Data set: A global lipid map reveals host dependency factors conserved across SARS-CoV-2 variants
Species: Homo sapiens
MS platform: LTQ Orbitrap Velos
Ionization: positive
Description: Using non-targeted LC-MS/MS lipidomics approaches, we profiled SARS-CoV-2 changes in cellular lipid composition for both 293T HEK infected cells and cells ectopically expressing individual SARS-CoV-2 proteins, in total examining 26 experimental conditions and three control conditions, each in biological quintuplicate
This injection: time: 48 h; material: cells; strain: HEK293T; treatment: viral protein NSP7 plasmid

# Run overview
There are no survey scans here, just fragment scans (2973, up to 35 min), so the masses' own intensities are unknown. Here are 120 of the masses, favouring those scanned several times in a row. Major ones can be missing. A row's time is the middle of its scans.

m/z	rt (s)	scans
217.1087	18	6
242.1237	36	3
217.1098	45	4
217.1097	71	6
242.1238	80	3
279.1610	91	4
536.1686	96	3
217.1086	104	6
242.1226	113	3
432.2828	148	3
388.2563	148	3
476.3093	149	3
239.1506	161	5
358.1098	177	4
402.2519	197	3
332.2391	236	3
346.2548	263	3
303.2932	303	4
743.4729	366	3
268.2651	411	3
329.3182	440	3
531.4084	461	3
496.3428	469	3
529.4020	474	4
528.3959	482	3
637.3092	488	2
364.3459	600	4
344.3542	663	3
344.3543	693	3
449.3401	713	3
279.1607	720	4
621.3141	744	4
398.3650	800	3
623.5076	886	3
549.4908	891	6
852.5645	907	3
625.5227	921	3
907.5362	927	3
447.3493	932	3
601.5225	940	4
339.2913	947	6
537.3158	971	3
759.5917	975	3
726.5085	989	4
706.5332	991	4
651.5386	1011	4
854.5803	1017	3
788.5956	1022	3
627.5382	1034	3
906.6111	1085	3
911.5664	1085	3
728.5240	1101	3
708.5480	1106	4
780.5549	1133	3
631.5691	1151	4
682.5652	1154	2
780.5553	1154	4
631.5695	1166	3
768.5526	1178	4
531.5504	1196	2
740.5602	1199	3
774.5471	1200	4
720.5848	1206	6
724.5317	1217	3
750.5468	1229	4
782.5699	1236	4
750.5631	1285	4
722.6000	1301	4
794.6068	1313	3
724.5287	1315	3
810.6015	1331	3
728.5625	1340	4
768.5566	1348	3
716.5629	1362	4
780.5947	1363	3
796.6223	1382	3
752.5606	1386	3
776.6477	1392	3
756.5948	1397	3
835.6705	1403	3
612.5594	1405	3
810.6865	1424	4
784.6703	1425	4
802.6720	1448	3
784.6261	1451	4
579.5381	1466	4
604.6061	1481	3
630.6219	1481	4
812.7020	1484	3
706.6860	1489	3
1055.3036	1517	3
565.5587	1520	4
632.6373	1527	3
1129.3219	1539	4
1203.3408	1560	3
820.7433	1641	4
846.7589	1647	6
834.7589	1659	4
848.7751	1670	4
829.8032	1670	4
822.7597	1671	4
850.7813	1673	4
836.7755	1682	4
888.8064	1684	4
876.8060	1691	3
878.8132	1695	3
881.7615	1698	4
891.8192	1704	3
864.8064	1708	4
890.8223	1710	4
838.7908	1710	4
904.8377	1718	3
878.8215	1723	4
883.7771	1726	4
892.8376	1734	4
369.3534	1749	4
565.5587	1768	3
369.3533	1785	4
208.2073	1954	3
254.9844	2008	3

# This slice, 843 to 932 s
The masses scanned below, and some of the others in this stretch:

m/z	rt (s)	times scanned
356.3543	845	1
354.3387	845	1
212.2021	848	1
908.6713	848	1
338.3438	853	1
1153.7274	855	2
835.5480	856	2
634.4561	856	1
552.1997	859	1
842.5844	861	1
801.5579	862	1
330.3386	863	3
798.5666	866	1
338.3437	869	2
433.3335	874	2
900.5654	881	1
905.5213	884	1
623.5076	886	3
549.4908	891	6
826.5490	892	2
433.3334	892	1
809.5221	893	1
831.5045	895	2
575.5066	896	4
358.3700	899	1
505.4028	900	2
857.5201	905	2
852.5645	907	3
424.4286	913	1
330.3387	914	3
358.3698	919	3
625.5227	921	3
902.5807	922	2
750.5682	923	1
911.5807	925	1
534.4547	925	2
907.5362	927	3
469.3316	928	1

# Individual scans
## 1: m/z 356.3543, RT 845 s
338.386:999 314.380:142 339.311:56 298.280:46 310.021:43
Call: Composition C22H46NO2+; not identified further. Much of the strong signal is not assigned to this ion.

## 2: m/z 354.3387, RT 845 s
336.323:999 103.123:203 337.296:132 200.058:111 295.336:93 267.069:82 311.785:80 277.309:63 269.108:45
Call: Tentative composition C22H44NO2+. Much of the strong signal is not assigned to this ion.

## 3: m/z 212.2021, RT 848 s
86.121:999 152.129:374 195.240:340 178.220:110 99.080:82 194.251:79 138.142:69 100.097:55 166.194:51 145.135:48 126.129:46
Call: Tentative composition C13H26NO+. Much of the strong signal is not assigned to this ion.

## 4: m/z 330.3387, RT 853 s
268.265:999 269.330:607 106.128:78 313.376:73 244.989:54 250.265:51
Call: Composition C20H44NO2+; not identified further. (p = 0.95).
Annotated peaks:
- 268.265: C17H34NO+
Candidates for C20H40O2 [M+NH4]+, with the chance of each:
- eicosanoate, CCCCCCCCCCCCCCCCCCCC(=O)O (17%)
- something else (83%)

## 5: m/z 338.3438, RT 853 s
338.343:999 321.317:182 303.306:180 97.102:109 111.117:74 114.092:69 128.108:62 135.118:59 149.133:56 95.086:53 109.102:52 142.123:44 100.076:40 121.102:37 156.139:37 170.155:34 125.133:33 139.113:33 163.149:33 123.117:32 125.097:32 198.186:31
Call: [M+H]+ of FA 22:1 amide, C22H43NO; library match, given at the level the spectrum supports.
Annotated peaks:
- 95.086: C7H11+
- 97.102: C7H13+
- 100.076: C5H10NO+
- 109.102: C8H13+
- 111.117: C8H15+
- 114.092: C6H12NO+
- 121.102: C9H13+
- 123.117: C9H15+
- 125.097: C8H13O+
- 125.133: C9H17+
- 128.108: C7H14NO+
- 135.118: C10H15+
- 139.113: C9H15O+ loss of C13H29N
- 142.123: C8H16NO+ loss of C14H28
- 149.133: C11H17+
- 156.139: C9H18NO+ loss of C13H26
- 163.149: C12H19+
- 170.155: C10H20NO+ loss of C12H24
- 198.186: C12H24NO+ loss of C10H20
- 303.306: C22H39+ loss of H2O + NH3
- 321.317: C22H41O+ loss of NH3
- 338.343: C22H44NO+ (precursor)

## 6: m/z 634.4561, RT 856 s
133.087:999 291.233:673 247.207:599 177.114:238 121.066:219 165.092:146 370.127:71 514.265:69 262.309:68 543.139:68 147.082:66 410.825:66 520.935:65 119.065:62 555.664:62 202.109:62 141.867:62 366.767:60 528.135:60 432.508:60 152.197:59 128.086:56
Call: Nonoxynol-9, CCCCCCCCCc1ccc(OCCOCCOCCOCCOCCOCCOCCOCCOCCO)cc1 or a close isomer (C33H60O10, [M+NH4]+). (p = 0.96). Class: Phenol ethers.
Annotated peaks:
- 121.066: C8H9O+
- 133.087: C6H13O3+
- 147.082: C10H11O+
- 165.092: C10H13O2+
- 177.114: C8H17O4+
- 202.109: C9H16NO4+
- 247.207: C17H27O+
- 291.233: C19H31O2+
Candidates for C33H60O10 [M+NH4]+, with the chance of each:
- Nonoxynol-9, CCCCCCCCCc1ccc(OCCOCCOCCOCCOCCOCCOCCOCCOCCO)cc1 (32%)
- CCC(C)CC(C)(CC)c1ccc(OCCOCCOCCOCCOCCOCCOCCOCCOCCO)cc1 (6%)
- CCC(C)CCC(CC)c1ccc(OCCOCCOCCOCCOCCOCCOCCOCCOCCO)cc1 (5%)
- CCCCCCC(C)(C)c1ccc(OCCOCCOCCOCCOCCOCCOCCOCCOCCO)cc1 (4%)
- something else (53%)

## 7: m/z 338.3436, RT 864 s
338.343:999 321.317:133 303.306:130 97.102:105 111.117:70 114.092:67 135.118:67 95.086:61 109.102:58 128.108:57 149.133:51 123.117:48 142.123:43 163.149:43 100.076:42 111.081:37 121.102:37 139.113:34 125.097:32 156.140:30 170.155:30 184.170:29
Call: Likely formula C22H43NO ([M+H]+, ion C22H44NO+). (p = 0.97).
Annotated peaks:
- 95.086: C7H11+
- 97.102: C7H13+
- 100.076: C5H10NO+
- 109.102: C8H13+
- 111.081: C7H11O+
- 111.117: C8H15+
- 114.092: C6H12NO+
- 121.102: C9H13+
- 123.117: C9H15+
- 125.097: C8H13O+
- 128.108: C7H14NO+
- 135.118: C10H15+
- 139.113: C9H15O+ loss of C13H29N
- 142.123: C8H16NO+ loss of C14H28
- 149.133: C11H17+
- 156.140: C9H18NO+ loss of C13H26
- 163.149: C12H19+
- 170.155: C10H20NO+ loss of C12H24
- 184.170: C11H22NO+ loss of C11H22
- 303.306: C22H39+ loss of H2O + NH3
- 321.317: C22H41O+ loss of NH3
- 338.343: C22H44NO+ (precursor)

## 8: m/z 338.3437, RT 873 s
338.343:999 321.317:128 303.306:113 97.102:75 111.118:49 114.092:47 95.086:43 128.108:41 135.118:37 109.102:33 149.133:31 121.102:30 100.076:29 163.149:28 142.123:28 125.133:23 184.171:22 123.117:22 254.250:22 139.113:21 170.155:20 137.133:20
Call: Lipid FA 22:1 amide (C22H43NO, [M+H]+), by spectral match.
Annotated peaks:
- 95.086: C7H11+
- 97.102: C7H13+
- 100.076: C5H10NO+
- 109.102: C8H13+
- 111.118: C8H15+
- 114.092: C6H12NO+
- 121.102: C9H13+
- 123.117: C9H15+
- 125.133: C9H17+
- 128.108: C7H14NO+
- 135.118: C10H15+
- 137.133: C10H17+
- 139.113: C9H15O+ loss of C13H29N
- 142.123: C8H16NO+ loss of C14H28
- 149.133: C11H17+
- 163.149: C12H19+
- 170.155: C10H20NO+ loss of C12H24
- 184.171: C11H22NO+ loss of C11H22
- 303.306: C22H39+ loss of H2O + NH3
- 321.317: C22H41O+ loss of NH3
- 338.343: C22H44NO+ (precursor)

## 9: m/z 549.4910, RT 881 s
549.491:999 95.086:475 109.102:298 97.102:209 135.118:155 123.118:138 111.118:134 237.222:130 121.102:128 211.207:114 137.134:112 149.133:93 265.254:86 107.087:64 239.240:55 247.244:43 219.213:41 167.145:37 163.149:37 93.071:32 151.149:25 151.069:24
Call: Likely formula C35H66O5 ([M+H-H2O]+, ion C35H65O4+). (p = 0.91).
Annotated peaks:
- 93.071: C7H9+
- 95.086: C7H11+
- 97.102: C7H13+
- 107.087: C8H11+
- 109.102: C8H13+
- 111.118: C8H15+
- 121.102: C9H13+
- 123.118: C9H15+
- 135.118: C10H15+
- 137.134: C10H17+
- 149.133: C11H17+
- 151.149: C11H19+
- 163.149: C12H19+
- 167.145: C11H19O+
- 211.207: C14H27O+
- 219.213: C16H27+
- 237.222: C16H29O+
- 247.244: C18H31+
- 265.254: C18H33O+
- 549.491: C35H65O4+ (precursor)

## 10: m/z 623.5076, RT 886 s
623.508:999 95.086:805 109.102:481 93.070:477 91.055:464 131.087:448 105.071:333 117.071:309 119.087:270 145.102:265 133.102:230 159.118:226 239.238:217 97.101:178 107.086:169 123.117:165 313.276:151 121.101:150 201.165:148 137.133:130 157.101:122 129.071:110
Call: Composition C41H67O4+; not identified further. (p = 0.98).
Annotated peaks:
- 91.055: C7H7+
- 93.070: C7H9+
- 95.086: C7H11+
- 97.101: C7H13+
- 105.071: C8H9+
- 107.086: C8H11+
- 109.102: C8H13+
- 117.071: C9H9+
- 119.087: C9H11+
- 121.101: C9H13+
- 123.117: C9H15+
- 129.071: C10H9+
- 131.087: C10H11+
- 133.102: C10H13+
- 137.133: C10H17+
- 145.102: C11H13+
- 157.101: C12H13+
- 159.118: C12H15+
- 201.165: C15H21+
- 239.238: C16H31O+
- 313.276: C19H37O3+
- 623.508: C41H67O4+ (precursor)

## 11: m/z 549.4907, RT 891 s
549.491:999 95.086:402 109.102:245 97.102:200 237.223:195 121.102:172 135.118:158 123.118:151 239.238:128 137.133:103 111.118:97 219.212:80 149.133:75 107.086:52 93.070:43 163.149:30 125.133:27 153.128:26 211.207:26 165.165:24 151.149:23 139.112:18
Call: Composition C35H65O4+; not identified further. (p = 0.99).
Annotated peaks:
- 93.070: C7H9+
- 95.086: C7H11+
- 97.102: C7H13+
- 107.086: C8H11+
- 109.102: C8H13+
- 111.118: C8H15+
- 121.102: C9H13+
- 123.118: C9H15+
- 125.133: C9H17+
- 135.118: C10H15+
- 137.133: C10H17+
- 139.112: C9H15O+
- 149.133: C11H17+
- 151.149: C11H19+
- 153.128: C10H17O+
- 163.149: C12H19+
- 165.165: C12H21+
- 211.207: C14H27O+
- 219.212: C16H27+
- 237.223: C16H29O+
- 239.238: C16H31O+
- 549.491: C35H65O4+ (precursor)

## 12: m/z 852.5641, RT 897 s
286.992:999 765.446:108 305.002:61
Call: Tentative composition C43H83NO13P+. Another ion of the same compound would help confirm this.

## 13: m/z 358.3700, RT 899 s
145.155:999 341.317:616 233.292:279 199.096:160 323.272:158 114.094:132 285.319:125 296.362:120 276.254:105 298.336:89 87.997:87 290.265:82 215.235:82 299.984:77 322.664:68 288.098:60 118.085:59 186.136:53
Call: Tentative composition C22H48NO2+.

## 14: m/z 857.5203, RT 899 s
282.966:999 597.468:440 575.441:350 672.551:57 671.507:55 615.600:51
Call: Likely the lipid PI 34:2 (C43H79O13P, [M+Na]+). This scan alone may not settle the call. (p = 0.70).
Annotated peaks:
- 671.507: C38H72O7P+ loss of C5H7NaO6

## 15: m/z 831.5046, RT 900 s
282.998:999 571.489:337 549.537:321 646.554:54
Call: Tentative composition C41H77NaO13P+. This scan alone may not settle the call.

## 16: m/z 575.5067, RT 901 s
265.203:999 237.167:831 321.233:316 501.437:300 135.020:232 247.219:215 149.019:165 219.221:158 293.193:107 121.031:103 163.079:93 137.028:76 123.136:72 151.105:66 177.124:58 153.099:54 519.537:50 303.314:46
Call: Tentative composition C37H67O4+. This scan alone may not settle the call. Much of the strong signal is not assigned to this ion.

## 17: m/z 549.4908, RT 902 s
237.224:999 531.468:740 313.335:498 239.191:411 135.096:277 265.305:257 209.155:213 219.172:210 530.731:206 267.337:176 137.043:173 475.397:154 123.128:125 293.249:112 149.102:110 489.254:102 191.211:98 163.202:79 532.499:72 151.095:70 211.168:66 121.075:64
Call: Tentative composition C35H65O4+. Much of the strong signal is not assigned to this ion.

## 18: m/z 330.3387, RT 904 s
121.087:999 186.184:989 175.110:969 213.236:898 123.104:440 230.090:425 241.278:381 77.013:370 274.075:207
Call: Tentative composition C20H44NO2+.

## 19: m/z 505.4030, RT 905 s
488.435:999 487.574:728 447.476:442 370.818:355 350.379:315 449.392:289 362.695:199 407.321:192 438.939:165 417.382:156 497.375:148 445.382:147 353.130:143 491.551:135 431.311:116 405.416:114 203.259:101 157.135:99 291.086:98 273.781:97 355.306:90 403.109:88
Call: Tentative composition C30H53N2O4+. This scan alone may not settle the call. Much of the strong signal is not assigned to this ion.

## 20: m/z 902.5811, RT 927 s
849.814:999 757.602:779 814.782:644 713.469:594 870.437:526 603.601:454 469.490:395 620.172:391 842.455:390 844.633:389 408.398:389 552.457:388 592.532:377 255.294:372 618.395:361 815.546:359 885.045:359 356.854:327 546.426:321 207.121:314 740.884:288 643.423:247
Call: Tentative composition C47H85NO13P+. This scan alone may not settle the call.

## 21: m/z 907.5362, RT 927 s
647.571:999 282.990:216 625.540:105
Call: Likely formula C47H81O13P ([M+Na]+, ion C47H81NaO13P+). (p = 0.91) Class: Glycerophospholipids. This scan alone may not settle the call.

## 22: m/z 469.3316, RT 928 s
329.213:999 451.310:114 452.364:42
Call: Tentative composition C28H46NaO4+. Another ion of the same compound would help confirm this. (p = 0.82).
Annotated peaks:
- 329.213: C21H29O3+

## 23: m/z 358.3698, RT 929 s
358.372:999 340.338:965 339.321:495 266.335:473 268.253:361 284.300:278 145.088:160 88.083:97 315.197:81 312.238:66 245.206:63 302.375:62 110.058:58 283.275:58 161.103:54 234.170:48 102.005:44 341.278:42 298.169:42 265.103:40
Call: Tentative composition C22H48NO2+.

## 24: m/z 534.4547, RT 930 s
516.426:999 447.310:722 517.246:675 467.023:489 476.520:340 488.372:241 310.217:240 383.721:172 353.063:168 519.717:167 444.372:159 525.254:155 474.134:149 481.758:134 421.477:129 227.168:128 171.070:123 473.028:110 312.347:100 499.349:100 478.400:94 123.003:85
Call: Tentative composition C33H60NO4+. Much of the strong signal is not assigned to this ion.

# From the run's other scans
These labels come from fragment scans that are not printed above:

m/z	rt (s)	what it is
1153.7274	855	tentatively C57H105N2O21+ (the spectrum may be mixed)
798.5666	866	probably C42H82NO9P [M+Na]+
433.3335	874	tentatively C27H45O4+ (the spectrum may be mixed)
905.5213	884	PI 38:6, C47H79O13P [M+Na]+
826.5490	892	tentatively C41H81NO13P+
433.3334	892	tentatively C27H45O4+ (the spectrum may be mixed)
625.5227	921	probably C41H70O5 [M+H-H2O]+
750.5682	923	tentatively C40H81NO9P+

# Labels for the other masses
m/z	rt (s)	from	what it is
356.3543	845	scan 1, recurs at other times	probably C22H46NO2+ (the spectrum may be mixed) (perhaps background, or a peak's tail)
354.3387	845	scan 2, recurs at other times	tentatively C22H44NO2+ (the spectrum may be mixed) (perhaps background, or a peak's tail)
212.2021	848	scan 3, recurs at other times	tentatively C13H26NO+ (the spectrum may be mixed) (perhaps background, or a peak's tail)
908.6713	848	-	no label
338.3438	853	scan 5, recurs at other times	putatively FA 22:1 amide, C22H43NO [M+H]+, usually a lab contaminant (perhaps background, or a peak's tail)
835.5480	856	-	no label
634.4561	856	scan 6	Nonoxynol-9 or an isomer, C33H60O10 [M+NH4]+, usually a lab contaminant
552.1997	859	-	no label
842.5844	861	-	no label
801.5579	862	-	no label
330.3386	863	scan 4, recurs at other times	C20H44NO2+ (perhaps background, or a peak's tail)
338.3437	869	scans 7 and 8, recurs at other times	putatively FA 22:1 amide, C22H43NO [M+H]+, usually a lab contaminant (perhaps background, or a peak's tail)
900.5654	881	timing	probably [M+NH4]+ of the molecule that gives 905.5213 (PI 38:6)
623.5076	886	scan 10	C41H67O4+
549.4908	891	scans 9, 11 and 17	probably C35H66O5 [M+H-H2O]+
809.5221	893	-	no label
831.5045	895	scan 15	tentatively C41H77NaO13P+
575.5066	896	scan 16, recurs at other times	tentatively C37H67O4+ (the spectrum may be mixed) (perhaps background, or a peak's tail)
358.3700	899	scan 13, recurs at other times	tentatively C22H48NO2+ (perhaps background, or a peak's tail)
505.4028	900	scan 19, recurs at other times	tentatively C30H53N2O4+ (the spectrum may be mixed) (perhaps background, or a peak's tail)
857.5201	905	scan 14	likely PI 34:2, C43H79O13P [M+Na]+
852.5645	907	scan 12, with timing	probably [M+NH4]+ of the molecule that gives 857.5201 (likely PI 34:2)
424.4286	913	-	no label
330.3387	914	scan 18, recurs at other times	tentatively C20H44NO2+ (perhaps background, or a peak's tail)
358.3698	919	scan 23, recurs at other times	tentatively C22H48NO2+ (perhaps background, or a peak's tail)
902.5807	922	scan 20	tentatively C47H85NO13P+
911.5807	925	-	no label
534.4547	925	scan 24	tentatively C33H60NO4+ (the spectrum may be mixed)
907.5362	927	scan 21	probably C47H81O13P [M+Na]+
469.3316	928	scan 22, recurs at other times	tentatively C28H46NaO4+ (perhaps background, or a peak's tail)

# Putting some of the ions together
- At 884 s, 2 masses probably come from one molecule, PI 38:6 (C47H79O13P): 905.5213 [M+Na]+ and 900.5654 [M+NH4]+.
- At 905 s, 2 masses probably come from one molecule, likely PI 34:2 (C43H79O13P): 857.5201 [M+Na]+ and 852.5645 [M+NH4]+.